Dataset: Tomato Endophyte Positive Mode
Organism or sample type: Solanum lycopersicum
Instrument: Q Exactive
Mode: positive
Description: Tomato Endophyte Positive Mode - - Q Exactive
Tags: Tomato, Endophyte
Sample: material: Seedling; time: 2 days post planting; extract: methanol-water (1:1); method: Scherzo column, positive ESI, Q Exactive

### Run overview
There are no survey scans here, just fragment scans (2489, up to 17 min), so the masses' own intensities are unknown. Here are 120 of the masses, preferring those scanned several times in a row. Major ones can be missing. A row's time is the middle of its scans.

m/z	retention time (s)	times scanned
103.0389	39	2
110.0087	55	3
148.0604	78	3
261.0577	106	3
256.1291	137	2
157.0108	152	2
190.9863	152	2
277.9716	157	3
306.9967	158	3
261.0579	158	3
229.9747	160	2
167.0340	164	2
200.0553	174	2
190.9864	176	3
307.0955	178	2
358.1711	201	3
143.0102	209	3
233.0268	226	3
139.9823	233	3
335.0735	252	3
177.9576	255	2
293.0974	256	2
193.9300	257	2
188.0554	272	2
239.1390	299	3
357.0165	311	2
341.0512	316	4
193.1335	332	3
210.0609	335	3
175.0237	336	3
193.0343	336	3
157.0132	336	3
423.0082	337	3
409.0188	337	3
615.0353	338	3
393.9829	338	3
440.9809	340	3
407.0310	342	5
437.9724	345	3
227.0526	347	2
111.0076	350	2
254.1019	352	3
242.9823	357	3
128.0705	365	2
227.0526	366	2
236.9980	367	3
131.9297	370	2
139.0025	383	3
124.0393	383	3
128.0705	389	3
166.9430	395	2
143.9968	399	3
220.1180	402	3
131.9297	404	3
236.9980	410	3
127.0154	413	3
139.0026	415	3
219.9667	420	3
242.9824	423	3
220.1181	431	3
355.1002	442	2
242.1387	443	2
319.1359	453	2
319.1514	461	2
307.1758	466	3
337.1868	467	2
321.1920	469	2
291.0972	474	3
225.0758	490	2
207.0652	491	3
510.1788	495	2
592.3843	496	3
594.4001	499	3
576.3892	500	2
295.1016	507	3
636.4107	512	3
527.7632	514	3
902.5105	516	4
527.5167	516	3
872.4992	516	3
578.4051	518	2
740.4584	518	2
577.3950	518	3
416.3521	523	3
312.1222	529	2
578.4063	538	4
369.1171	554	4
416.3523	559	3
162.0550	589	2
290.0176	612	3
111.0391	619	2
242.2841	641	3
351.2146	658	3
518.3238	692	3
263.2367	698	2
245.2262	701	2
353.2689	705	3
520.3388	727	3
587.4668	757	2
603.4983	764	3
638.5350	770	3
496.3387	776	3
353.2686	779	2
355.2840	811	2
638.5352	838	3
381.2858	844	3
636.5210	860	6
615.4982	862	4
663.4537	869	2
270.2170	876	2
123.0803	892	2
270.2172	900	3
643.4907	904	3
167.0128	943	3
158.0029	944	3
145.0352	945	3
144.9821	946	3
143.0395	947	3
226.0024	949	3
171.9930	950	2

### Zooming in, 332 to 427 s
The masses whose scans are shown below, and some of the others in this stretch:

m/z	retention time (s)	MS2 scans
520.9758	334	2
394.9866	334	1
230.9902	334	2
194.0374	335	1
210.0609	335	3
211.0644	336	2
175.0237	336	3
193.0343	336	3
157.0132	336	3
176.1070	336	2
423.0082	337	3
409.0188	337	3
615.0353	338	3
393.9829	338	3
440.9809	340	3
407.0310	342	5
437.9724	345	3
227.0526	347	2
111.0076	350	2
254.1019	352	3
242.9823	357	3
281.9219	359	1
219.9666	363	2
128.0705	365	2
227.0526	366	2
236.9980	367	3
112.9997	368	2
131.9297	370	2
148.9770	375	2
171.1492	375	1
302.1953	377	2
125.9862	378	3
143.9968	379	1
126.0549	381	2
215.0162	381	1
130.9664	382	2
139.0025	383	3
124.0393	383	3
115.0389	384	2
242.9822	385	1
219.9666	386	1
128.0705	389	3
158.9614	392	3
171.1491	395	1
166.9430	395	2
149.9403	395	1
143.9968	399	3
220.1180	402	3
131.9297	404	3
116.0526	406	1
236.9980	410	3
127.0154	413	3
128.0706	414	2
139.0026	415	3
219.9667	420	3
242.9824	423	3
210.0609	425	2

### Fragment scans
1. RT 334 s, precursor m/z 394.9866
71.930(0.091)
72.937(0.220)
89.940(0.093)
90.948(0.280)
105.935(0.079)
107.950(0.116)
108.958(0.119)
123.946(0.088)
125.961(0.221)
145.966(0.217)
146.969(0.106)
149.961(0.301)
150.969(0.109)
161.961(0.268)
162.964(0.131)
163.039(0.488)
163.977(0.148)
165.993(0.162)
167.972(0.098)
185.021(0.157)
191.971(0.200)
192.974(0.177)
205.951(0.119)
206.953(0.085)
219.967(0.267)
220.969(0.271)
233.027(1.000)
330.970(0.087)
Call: Reads as inorganic or metal-containing ion.

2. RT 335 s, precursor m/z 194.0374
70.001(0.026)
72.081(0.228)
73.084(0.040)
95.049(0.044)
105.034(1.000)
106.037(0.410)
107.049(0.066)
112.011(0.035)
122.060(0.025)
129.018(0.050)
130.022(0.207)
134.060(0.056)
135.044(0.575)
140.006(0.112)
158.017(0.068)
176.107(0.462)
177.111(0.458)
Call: Composition C6H9O7+; not identified further. The selected precursor is its M+1 isotope peak.

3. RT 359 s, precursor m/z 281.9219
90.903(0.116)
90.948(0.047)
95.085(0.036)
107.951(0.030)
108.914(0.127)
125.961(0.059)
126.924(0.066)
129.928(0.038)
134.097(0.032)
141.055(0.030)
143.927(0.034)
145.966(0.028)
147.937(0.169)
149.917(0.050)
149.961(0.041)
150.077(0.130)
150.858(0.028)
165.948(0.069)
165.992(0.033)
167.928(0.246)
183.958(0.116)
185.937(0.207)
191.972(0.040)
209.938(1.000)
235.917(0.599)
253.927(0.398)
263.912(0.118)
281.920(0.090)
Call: Reads as inorganic or metal-containing ion.

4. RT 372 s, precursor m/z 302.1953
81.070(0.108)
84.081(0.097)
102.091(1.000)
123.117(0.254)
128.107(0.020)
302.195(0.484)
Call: Tentatively CC1(C)CC(OC(=O)CCC(=O)O)CC(C)(C)N1CCO (C15H27NO5, [M+H]+).
Possible structures for C15H27NO5 [M+H]+ (probability): CC1(C)CC(OC(=O)CCC(=O)O)CC(C)(C)N1CCO (65%); CC1(C)CC(O)CC(C)(C)N1CCOC(=O)CCC(=O)O (5%); CCON1C(C)(C)CC(OC(=O)CCC(=O)O)CC1(C)C (4%); CC(O)N1C(C)(C)CC(OC(=O)CCC(=O)O)CC1(C)C (3%); not listed (23%)
Annotated peaks: 81.070 = C6H9+; 84.081 = C5H10N+; 102.091 = C5H12NO+; 123.117 = C9H15+ (C6H13NO5 lost); 302.195 = precursor

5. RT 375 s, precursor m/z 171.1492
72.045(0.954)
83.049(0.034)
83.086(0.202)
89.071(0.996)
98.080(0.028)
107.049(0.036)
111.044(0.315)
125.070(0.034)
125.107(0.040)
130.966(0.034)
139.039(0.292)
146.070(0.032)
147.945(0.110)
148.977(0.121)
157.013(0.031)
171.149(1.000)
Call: Tentatively 3-Cyclohexyl-1,1-dimethylurea, CN(C)C(=O)NC1CCCCC1 (C9H18N2O, [M+H]+).
Possible structures for C9H18N2O [M+H]+ (probability): 3-Cyclohexyl-1,1-dimethylurea, CN(C)C(=O)NC1CCCCC1 (59%); N,N,4,4,6-pentamethyl-5,6-dihydro-1,3-oxazin-2-amine, CC1CC(C)(C)N=C(N(C)C)O1 (3%); not listed (38%)
Annotated peaks: 72.045 = C3H6NO+ (C6H13N lost); 83.086 = C6H11+ (C3H8N2O lost); 89.071 = C3H9N2O+ (C6H10 lost); 171.149 = precursor

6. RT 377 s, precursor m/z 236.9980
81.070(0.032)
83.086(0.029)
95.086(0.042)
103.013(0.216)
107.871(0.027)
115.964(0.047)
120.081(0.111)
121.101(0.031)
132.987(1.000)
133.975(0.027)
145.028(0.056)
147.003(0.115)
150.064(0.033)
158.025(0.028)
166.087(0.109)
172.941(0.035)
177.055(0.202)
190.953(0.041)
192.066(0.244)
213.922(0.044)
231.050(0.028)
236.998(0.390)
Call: Unassigned.

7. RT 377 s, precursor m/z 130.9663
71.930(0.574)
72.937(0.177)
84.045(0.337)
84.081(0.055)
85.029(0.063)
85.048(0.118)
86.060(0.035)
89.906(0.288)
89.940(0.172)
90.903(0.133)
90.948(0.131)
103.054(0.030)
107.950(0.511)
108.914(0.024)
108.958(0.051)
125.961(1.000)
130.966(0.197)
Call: Reads as inorganic or metal-containing ion.

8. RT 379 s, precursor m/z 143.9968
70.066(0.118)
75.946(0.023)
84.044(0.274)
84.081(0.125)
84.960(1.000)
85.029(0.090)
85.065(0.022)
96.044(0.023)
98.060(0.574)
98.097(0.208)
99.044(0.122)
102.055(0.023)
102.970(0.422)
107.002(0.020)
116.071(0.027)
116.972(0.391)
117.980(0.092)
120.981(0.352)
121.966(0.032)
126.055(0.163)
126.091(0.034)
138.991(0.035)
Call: Reads as inorganic or metal-containing ion. This scan alone may not settle the call.

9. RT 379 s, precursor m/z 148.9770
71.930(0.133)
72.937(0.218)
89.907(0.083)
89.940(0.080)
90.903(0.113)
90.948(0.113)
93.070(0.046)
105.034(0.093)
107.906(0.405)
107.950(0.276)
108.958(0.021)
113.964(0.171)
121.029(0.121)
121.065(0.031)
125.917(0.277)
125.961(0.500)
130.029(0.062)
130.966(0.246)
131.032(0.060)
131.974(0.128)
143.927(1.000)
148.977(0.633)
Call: Reads as inorganic or metal-containing ion.

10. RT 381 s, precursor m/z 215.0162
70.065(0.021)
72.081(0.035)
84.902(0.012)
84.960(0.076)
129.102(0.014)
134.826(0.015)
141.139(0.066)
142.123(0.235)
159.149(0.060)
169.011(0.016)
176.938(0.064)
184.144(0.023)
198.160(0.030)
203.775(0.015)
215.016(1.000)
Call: Ion formula probably C6H8NaO7+. This scan alone may not settle the call.

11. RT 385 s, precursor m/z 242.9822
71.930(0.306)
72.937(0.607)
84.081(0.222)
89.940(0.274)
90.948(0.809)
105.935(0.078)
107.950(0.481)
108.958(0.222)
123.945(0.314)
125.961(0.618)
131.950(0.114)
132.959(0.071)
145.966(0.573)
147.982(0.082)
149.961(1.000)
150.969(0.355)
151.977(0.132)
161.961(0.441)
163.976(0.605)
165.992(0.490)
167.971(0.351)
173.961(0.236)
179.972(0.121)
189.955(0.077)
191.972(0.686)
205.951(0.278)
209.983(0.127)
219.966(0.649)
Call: Reads as inorganic or metal-containing ion.

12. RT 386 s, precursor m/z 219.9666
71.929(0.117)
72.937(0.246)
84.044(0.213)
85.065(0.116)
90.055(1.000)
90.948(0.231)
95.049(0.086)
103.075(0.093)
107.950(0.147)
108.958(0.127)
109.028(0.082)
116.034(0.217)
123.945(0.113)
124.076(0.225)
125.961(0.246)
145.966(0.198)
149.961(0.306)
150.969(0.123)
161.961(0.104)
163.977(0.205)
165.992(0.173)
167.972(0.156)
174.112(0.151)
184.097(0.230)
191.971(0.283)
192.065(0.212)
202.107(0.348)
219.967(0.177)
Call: Reads as inorganic or metal-containing ion. This scan alone may not settle the call.

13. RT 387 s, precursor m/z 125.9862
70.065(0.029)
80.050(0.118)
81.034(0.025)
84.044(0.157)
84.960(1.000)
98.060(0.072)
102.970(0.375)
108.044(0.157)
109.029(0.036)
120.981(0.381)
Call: Reads as calcium adduct ion (CaC3H4NO2+).

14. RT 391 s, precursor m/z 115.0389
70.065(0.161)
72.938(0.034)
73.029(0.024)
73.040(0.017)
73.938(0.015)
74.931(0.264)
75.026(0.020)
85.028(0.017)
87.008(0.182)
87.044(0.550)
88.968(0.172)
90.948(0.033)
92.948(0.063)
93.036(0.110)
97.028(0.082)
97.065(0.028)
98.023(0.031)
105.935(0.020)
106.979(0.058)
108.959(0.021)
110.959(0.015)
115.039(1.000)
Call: Losses from the precursor: H2O to 97.028, CO to 87.044, C2H4 to 87.008. Low-mass fragments fit 97.028 C5H5O2+, 87.044 C4H7O2+, 87.008 C3H3O3+.

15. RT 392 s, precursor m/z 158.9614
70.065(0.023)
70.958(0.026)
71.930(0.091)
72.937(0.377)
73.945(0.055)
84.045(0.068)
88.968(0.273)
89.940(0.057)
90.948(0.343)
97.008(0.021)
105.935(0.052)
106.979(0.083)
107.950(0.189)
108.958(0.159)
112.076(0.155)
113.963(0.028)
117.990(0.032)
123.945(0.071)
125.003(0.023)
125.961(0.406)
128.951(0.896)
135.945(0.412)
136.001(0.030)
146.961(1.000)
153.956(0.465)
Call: Reads as salt cluster ion.

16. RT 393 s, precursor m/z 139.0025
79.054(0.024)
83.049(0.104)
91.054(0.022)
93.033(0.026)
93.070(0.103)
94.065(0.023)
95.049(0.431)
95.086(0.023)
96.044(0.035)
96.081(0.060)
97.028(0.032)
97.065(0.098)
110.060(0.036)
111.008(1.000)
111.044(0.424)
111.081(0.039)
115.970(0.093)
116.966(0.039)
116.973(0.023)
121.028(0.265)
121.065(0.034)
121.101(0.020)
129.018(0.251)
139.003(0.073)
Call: Composition C6H3O4+; not identified further. Much of the strong signal is not assigned to this ion.

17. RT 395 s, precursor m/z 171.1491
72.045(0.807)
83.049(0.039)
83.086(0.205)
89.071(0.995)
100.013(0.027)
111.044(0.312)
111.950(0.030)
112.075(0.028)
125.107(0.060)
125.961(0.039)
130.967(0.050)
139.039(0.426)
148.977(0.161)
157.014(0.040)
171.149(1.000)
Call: Tentatively 3-Cyclohexyl-1,1-dimethylurea, CN(C)C(=O)NC1CCCCC1 (C9H18N2O, [M+H]+).
Possible structures for C9H18N2O [M+H]+ (probability): 3-Cyclohexyl-1,1-dimethylurea, CN(C)C(=O)NC1CCCCC1 (60%); N,N,4,4,6-pentamethyl-5,6-dihydro-1,3-oxazin-2-amine, CC1CC(C)(C)N=C(N(C)C)O1 (3%); not listed (37%)
Annotated peaks: 72.045 = C3H6NO+ (C6H13N lost); 83.086 = C6H11+ (C3H8N2O lost); 89.071 = C3H9N2O+ (C6H10 lost); 125.107 = C7H13N2+ (C2H6O lost); 171.149 = precursor

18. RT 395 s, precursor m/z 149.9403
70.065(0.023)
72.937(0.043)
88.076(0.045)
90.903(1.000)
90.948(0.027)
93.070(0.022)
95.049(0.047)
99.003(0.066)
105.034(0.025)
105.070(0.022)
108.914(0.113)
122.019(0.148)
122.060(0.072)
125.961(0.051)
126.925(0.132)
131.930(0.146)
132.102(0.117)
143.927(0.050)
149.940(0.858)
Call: Reads as inorganic or metal-containing ion.

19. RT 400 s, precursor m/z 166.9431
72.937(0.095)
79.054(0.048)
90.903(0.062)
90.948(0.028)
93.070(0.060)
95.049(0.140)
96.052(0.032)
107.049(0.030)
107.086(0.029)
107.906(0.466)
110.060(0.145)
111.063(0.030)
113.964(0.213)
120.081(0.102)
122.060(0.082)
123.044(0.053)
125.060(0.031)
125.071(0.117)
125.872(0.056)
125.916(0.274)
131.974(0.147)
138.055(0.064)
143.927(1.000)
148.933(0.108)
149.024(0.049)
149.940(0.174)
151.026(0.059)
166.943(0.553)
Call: Reads as iron adduct ion (FeC2H6NO2Cl+).

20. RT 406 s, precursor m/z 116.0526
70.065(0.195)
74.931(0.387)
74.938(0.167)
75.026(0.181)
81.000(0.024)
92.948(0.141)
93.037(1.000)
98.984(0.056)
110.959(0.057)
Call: Ion formula probably C5H10NS+. The call may need more than this one scan. Much of the strong signal is not assigned to this ion.

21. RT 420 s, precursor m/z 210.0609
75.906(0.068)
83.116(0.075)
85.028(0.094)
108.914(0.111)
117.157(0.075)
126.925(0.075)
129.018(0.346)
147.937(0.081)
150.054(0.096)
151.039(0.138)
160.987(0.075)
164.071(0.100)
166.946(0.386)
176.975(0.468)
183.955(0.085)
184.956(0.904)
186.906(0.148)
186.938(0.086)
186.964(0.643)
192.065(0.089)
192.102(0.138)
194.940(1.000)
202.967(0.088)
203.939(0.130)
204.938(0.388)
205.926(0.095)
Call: Ion formula probably C6H12NO7+. Another ion of the same compound would help confirm this. Much of the strong signal is not assigned to this ion.

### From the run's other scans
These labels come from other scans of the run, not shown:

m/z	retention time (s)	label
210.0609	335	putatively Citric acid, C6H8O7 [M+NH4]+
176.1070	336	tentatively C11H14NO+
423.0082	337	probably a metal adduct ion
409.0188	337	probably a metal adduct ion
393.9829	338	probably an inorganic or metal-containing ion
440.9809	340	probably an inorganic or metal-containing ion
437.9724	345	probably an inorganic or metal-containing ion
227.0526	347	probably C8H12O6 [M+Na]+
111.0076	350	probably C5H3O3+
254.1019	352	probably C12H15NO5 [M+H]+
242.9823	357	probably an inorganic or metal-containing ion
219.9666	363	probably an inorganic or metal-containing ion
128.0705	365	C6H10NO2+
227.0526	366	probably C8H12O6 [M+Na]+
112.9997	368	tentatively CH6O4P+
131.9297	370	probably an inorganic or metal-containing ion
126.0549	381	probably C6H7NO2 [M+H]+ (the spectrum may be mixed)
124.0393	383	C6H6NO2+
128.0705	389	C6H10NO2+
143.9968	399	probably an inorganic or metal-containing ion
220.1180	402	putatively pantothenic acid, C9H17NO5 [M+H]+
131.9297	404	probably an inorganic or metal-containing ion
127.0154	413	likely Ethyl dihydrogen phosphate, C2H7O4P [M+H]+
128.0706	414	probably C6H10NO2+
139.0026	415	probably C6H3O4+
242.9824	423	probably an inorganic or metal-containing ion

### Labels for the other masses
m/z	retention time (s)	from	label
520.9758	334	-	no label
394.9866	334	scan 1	probably an inorganic or metal-containing ion
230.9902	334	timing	probably [M+K]+ of the molecule that gives 210.0609 (putatively Citric acid)
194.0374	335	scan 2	perhaps an isotope peak of C6H9O7+
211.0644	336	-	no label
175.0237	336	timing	probably [M+H-H2O]+ of the molecule that gives 210.0609 (putatively Citric acid)
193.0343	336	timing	probably [M+H]+ of the molecule that gives 210.0609 (putatively Citric acid)
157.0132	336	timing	probably [M+H-2H2O]+ of the molecule that gives 210.0609 (putatively Citric acid)
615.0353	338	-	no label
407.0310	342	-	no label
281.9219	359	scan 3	probably an inorganic or metal-containing ion
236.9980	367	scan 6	no label
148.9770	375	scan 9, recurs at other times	probably an inorganic or metal-containing ion (perhaps background, or a peak's tail)
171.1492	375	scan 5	tentatively 3-Cyclohexyl-1,1-dimethylurea, C9H18N2O [M+H]+
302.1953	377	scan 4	tentatively CC1(C)CC(OC(=O)CCC(=O)O)CC(C)(C)N1CCO, C15H27NO5 [M+H]+, usually a lab contaminant
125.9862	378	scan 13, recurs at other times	probably a calcium adduct ion (perhaps background, or a peak's tail)
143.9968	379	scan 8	probably an inorganic or metal-containing ion
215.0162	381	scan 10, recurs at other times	tentatively C6H8NaO7+ (perhaps background, or a peak's tail)
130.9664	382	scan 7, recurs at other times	probably an inorganic or metal-containing ion (perhaps background, or a peak's tail)
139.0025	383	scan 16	probably C6H3O4+ (the spectrum may be mixed)
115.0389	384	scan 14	no label
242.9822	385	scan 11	probably an inorganic or metal-containing ion
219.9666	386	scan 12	probably an inorganic or metal-containing ion
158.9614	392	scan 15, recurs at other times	probably a salt cluster ion (perhaps background, or a peak's tail)
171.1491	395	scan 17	tentatively 3-Cyclohexyl-1,1-dimethylurea, C9H18N2O [M+H]+
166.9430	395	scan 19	probably an iron adduct ion
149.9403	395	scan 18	probably an inorganic or metal-containing ion
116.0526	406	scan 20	tentatively C5H10NS+ (the spectrum may be mixed)
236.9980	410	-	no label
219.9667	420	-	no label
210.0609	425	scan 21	tentatively C6H12NO7+ (the spectrum may be mixed)

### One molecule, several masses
- At 335 s, 5 masses probably come from one molecule, putatively Citric acid (C6H8O7): 210.0609 [M+NH4]+, 193.0343 [M+H]+, 230.9902 [M+K]+, 175.0237 [M+H-H2O]+ and 157.0132 [M+H-2H2O]+.